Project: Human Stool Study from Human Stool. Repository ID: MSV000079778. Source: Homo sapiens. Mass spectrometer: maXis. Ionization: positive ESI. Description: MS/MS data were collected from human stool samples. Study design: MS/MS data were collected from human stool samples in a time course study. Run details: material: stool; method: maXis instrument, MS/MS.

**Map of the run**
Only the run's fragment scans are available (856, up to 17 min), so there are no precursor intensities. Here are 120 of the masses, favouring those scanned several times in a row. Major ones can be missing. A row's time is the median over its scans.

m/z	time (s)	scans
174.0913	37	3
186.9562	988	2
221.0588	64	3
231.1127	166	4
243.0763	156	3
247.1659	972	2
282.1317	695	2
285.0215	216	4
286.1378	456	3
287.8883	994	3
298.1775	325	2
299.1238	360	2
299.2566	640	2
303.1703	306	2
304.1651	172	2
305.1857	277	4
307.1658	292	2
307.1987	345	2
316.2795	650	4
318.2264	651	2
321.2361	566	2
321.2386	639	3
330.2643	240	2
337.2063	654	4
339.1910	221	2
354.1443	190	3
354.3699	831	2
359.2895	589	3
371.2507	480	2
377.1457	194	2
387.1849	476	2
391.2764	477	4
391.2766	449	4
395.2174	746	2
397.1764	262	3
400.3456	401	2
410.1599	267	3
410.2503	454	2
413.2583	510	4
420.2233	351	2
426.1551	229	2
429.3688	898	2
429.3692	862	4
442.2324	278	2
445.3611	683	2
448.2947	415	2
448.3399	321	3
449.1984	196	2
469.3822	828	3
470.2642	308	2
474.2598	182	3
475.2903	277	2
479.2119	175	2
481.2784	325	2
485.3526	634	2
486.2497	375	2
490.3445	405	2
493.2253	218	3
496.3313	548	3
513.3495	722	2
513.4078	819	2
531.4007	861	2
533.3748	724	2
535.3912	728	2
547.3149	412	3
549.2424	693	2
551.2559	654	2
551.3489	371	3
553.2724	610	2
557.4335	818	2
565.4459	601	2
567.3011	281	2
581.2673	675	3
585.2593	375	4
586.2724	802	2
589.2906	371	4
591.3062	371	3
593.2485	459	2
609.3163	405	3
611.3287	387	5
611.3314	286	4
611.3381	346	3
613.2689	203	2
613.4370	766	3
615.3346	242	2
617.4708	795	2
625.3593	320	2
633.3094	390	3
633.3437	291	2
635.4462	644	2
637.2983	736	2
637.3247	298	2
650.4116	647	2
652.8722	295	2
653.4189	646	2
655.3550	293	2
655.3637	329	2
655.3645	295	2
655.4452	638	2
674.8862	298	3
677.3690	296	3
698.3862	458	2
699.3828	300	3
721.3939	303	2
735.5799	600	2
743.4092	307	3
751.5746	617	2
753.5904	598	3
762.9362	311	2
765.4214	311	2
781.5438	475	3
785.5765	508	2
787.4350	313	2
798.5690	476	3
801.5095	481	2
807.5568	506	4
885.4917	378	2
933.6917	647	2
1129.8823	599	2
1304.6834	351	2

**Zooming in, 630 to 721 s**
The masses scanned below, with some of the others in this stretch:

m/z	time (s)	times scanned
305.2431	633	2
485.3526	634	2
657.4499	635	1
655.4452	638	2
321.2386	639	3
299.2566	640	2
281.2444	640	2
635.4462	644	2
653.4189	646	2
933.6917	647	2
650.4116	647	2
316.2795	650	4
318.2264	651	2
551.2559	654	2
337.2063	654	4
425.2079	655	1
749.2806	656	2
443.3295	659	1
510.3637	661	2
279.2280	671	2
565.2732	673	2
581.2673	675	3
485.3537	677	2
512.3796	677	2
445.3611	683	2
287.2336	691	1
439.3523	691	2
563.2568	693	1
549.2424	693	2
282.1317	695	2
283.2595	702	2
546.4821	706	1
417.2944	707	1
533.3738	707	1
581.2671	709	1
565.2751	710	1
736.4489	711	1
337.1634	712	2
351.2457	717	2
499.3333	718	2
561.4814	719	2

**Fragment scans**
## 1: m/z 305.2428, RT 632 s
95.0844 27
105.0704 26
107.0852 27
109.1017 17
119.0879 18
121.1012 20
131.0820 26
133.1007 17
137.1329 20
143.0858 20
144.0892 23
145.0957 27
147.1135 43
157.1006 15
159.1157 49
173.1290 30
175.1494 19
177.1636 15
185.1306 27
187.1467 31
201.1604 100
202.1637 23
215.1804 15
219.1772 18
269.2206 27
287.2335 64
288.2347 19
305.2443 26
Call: Tentative formulas, best first: C15H33N2O4+, score 0.84. The first would be C15H32N2O4 as [M+H]+. If C15H33N2O4+: fragment formulas: 287.2335 C15H31N2O3+, 269.2206 C15H29N2O2+, 201.1604 C10H21N2O2+, 187.1467 C14H19+, 177.1636 C13H21+, 175.1494 C13H19+, 173.1290 C8H17N2O2+, 159.1157 C12H15+, 157.1006 C12H13+, 147.1135 C6H15N2O2+, 145.0957 C6H13N2O2+, 143.0858 C11H11+, 137.1329 C10H17+, 133.1007 C10H13+, 131.0820 C5H11N2O2+, 121.1012 C9H13+, 109.1017 C8H13+, 107.0852 C8H11+, 105.0704 C8H9+, 95.0844 C7H11+. Mass differences fit H2O to 287.2335, 2 H2O to 269.2206.

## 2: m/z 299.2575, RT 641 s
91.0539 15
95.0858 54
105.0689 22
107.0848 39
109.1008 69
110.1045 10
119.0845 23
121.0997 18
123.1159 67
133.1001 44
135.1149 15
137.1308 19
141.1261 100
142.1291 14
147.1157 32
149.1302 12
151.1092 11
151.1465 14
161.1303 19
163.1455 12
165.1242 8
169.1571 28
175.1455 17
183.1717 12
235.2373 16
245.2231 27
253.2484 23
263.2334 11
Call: Ion formula probably C18H35O3+.
Fragment ions: 169.1571: C11H21O+; 151.1465: C11H19+; 147.1157: C11H15+; 141.1261: C9H17O+; 137.1308: C10H17+; 133.1001: C10H13+; 123.1159: C9H15+; 121.0997: C9H13+; 119.0845: C9H11+; 109.1008: C8H13+; 107.0848: C8H11+; 105.0689: C8H9+; 95.0858: C7H11+; 91.0539: C7H7+

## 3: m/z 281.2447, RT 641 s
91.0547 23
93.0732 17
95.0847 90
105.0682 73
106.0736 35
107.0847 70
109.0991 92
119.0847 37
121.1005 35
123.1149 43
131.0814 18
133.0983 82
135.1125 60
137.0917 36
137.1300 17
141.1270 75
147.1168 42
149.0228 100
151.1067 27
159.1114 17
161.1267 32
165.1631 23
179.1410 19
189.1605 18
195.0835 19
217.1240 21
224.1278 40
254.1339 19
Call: Composition C18H33O2+; not identified further. This scan alone may not settle the call. Some main peaks are unassigned, so the spectrum may be mixed.

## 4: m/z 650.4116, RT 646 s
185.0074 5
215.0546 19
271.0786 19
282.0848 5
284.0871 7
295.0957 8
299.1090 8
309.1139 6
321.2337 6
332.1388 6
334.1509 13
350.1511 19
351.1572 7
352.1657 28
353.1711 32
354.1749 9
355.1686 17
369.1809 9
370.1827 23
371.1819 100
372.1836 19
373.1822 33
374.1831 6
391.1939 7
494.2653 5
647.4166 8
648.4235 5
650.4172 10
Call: Tentative formulas, best first: C32H60NO12+, score 0.14.

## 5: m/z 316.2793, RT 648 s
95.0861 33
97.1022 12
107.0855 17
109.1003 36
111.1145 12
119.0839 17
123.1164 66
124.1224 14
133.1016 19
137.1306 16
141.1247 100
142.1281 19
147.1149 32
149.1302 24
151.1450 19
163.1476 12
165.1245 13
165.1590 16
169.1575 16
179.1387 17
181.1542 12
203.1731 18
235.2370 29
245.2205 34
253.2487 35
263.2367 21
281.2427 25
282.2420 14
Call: Mass differences fit H2O + NH3 to 281.2427. By mass alone: 97.1022 C7H13+, 95.0861 C7H11+.

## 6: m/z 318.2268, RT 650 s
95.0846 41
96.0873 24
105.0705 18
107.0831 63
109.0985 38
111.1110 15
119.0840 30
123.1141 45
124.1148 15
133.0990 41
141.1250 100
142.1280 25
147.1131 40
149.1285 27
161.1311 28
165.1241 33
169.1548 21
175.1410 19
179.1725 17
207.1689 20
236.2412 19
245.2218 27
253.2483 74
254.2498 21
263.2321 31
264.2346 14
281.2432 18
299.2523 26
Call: Unassigned.

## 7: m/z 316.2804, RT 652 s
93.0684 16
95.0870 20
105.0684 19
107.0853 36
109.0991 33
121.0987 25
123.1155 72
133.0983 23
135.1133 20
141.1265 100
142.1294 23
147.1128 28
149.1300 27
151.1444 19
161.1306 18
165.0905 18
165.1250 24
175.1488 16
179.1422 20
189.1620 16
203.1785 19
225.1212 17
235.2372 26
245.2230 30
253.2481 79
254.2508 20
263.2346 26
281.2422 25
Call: Ion formula probably C18H38NO3+. This scan alone may not settle the call. Some main peaks are unassigned, so the spectrum may be mixed.

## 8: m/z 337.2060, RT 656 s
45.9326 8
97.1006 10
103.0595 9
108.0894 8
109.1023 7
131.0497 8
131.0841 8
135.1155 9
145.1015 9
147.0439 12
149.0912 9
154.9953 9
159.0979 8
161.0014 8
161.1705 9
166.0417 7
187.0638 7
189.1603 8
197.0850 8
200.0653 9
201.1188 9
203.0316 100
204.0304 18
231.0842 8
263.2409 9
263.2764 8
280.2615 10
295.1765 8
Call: By mass alone: 109.1023 C8H13+, 97.1006 C7H13+.

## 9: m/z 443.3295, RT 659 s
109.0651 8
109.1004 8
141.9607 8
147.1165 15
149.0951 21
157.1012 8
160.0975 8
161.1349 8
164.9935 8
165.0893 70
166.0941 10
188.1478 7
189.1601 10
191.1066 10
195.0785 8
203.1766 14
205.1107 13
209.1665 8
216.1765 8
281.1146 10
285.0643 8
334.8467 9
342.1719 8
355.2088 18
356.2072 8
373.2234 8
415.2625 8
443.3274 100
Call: Tentative formulas, best first: C24H47N2O3S+, score 0.11.

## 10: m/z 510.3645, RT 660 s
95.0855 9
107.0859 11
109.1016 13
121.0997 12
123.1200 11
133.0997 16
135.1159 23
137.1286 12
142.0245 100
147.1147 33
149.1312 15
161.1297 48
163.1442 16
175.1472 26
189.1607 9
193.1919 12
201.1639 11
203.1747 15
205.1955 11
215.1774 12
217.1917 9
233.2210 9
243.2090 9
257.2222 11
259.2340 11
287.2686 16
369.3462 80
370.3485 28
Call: Ion formula probably C29H53NO4P+. This scan alone may not settle the call.

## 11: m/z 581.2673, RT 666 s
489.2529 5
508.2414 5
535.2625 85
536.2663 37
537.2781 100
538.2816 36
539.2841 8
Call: Likely formula C34H36N4O5 ([M+H]+, ion C34H37N4O5+).

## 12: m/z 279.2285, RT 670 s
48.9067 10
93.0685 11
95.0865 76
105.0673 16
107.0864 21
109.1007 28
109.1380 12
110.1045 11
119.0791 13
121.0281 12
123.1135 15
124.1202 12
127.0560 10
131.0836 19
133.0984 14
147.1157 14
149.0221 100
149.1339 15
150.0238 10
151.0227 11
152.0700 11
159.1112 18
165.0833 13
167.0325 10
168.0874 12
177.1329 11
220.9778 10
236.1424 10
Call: Ion formula probably C18H31O2+. This scan alone may not settle the call. Some main peaks are unassigned, so the spectrum may be mixed.

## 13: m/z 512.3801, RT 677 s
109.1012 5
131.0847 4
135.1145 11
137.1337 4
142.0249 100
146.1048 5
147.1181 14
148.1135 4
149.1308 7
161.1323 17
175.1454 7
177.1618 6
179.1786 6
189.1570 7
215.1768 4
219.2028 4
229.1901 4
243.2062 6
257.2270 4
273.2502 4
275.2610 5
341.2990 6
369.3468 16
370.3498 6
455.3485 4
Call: Ion formula probably C29H55NO4P+. This scan alone may not settle the call.
Fragment ions: 257.2270: C19H29+; 179.1786: C13H23+; 177.1618: C13H21+; 161.1323: C12H17+; 149.1308: C11H17+; 147.1181: C11H15+; 137.1337: C10H17+; 131.0847: C10H11+; 109.1012: C8H13+

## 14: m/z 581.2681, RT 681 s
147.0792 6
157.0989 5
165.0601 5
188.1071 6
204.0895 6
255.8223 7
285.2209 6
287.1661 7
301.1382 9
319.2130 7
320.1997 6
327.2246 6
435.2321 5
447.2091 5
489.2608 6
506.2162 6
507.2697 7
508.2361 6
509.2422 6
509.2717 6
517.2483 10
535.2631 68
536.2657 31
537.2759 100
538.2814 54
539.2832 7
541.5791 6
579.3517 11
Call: Ion formula probably C34H37N4O5+. This scan alone may not settle the call.

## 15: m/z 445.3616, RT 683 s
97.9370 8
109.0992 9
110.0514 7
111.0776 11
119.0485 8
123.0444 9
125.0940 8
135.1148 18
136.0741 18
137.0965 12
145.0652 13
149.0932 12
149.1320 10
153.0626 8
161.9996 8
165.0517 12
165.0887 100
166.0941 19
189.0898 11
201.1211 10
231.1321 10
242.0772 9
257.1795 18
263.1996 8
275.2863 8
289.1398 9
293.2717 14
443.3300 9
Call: Composition C29H49O3+; not identified further. This scan alone may not settle the call. Some main peaks are unassigned, so the spectrum may be mixed.

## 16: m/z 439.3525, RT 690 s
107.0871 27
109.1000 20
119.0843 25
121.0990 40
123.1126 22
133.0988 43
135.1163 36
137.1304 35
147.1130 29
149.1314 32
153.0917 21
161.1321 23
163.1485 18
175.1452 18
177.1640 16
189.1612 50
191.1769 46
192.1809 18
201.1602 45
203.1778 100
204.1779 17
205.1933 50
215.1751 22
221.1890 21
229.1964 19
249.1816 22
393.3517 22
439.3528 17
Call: Likely formula C30H48O3 ([M+H-H2O]+, ion C30H47O2+). Likely class: Prenol lipids. This scan alone may not settle the call.
Fragment ions: 439.3528: precursor; 393.3517: C29H45+ (loss of CH2O2); 229.1964: C17H25+; 221.1890: C15H25O+; 205.1933: C15H25+; 203.1778: C15H23+; 177.1640: C13H21+; 163.1485: C12H19+; 161.1321: C12H17+; 153.0917: C9H13O2+; 149.1314: C11H17+; 135.1163: C10H15+; 119.0843: C9H11+; 109.1000: C8H13+; 107.0871: C8H11+
Candidates, with the chance of each: Oleanolic acid, CC1(C)CCC2(C(=O)O)CCC3(C)C(=CCC4C5(C)CCC(O)C(C)(C)C5CCC43C)C2C1 as [M+H-H2O]+: 19%; Katonic acid, CC1(C(=O)O)CCC2(C)CCC3(C)C(=CCC4C5(C)CCC(O)C(C)(C)C5CCC43C)C2C1 as [M+H-H2O]+: 10%; Betulinic Acid, C=C(C)C1CCC2(C(=O)O)CCC3(C)C(CCC4C5(C)CCC(O)C(C)(C)C5CCC43C)C12 as [M+H-H2O]+: 7%; Ursolic acid, CC1CCC2(C(=O)O)CCC3(C)C(=CCC4C5(C)CCC(O)C(C)(C)C5CCC43C)C2C1C as [M+H-H2O]+: 7%; CC1(C)CCC2(C(=O)O)CCC3(C)C(=CCC4C5(C)CC=CC(C)(C)C5CCC43C)C2C1 as [M+H]+: 7%; not listed: 50%

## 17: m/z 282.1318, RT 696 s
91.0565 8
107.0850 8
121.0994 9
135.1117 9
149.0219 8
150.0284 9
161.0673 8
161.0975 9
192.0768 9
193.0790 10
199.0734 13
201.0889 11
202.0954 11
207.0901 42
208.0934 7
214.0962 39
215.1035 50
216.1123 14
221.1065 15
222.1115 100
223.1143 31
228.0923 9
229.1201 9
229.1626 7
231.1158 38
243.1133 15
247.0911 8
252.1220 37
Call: Mass differences fit CH2O to 252.1220, C2H4O2 to 222.1115.

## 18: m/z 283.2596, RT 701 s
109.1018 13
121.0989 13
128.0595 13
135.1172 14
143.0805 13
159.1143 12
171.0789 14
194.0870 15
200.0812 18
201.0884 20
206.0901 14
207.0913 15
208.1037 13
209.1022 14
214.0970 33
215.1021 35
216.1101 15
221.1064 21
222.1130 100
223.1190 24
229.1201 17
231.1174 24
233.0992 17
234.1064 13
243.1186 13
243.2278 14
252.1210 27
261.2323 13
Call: Ion formula probably C18H35O2+. This scan alone may not settle the call. Some main peaks are unassigned, so the spectrum may be mixed.

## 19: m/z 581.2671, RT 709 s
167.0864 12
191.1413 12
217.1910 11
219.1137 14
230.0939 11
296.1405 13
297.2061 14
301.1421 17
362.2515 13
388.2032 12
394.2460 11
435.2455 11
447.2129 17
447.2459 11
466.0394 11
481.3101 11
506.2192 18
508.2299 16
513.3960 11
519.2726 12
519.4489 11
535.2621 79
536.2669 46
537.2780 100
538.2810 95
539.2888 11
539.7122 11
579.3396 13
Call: Mass differences fit CO2 to 537.2780, CH2O2 to 535.2621.

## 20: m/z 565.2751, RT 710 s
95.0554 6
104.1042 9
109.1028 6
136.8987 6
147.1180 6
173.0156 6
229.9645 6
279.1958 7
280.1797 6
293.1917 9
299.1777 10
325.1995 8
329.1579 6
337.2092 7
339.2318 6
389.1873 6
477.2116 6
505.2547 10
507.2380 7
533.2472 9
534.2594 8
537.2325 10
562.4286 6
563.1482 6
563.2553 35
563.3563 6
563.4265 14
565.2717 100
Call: Mass differences fit CH4O to 533.2472, C2H4O2 to 505.2547. By mass alone: 109.1028 C8H13+.

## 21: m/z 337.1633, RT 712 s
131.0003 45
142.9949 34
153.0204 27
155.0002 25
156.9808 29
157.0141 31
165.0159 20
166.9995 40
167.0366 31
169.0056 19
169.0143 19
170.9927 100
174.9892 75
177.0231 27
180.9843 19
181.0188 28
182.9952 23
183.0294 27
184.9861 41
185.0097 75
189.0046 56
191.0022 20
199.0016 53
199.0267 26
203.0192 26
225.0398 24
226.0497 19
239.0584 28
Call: Reads as metal adduct ion.

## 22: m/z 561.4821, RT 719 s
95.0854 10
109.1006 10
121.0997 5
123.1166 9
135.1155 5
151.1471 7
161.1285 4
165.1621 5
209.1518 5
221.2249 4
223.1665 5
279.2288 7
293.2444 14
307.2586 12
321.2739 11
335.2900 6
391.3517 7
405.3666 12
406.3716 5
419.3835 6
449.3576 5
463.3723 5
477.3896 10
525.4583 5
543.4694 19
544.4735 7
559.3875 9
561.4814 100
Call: Ion formula probably C36H65O4+. This scan alone may not settle the call.
Fragment ions: 561.4814: precursor; 477.3896: C30H53O4+ (loss of C6H12); 449.3576: C28H49O4+; 419.3835: C28H51O2+; 293.2444: C19H33O2+; 279.2288: C18H31O2+; 221.2249: C16H29+; 209.1518: C13H21O2+; 165.1621: C12H21+; 151.1471: C11H19+; 135.1155: C10H15+; 123.1166: C9H15+; 121.0997: C9H13+; 109.1006: C8H13+; 95.0854: C7H11+

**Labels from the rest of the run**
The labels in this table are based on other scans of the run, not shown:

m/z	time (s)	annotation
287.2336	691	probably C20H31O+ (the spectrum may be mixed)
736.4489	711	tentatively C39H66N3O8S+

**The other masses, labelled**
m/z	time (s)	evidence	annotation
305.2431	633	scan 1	no label
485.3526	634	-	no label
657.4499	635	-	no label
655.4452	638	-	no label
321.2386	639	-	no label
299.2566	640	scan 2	tentatively C18H35O3+
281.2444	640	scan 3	probably C18H33O2+ (the spectrum may be mixed)
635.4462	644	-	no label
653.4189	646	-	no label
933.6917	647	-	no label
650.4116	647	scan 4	no label
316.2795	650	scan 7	tentatively C18H38NO3+ (the spectrum may be mixed)
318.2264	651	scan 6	no label
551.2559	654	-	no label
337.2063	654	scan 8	no label
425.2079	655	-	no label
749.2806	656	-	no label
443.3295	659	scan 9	no label
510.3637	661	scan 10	tentatively C29H53NO4P+
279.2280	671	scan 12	tentatively C18H31O2+ (the spectrum may be mixed)
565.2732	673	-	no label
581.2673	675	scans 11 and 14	probably C34H36N4O5 [M+H]+
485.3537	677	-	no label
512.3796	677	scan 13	tentatively C29H55NO4P+
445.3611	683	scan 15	probably C29H49O3+ (the spectrum may be mixed)
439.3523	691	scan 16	probably C30H48O3 [M+H-H2O]+
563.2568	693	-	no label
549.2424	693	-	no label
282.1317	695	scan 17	no label
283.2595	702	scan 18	tentatively C18H35O2+ (the spectrum may be mixed)
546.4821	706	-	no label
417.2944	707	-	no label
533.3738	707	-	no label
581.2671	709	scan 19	no label
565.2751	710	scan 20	no label
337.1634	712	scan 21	probably a metal adduct ion
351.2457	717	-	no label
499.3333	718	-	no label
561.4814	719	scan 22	tentatively C36H65O4+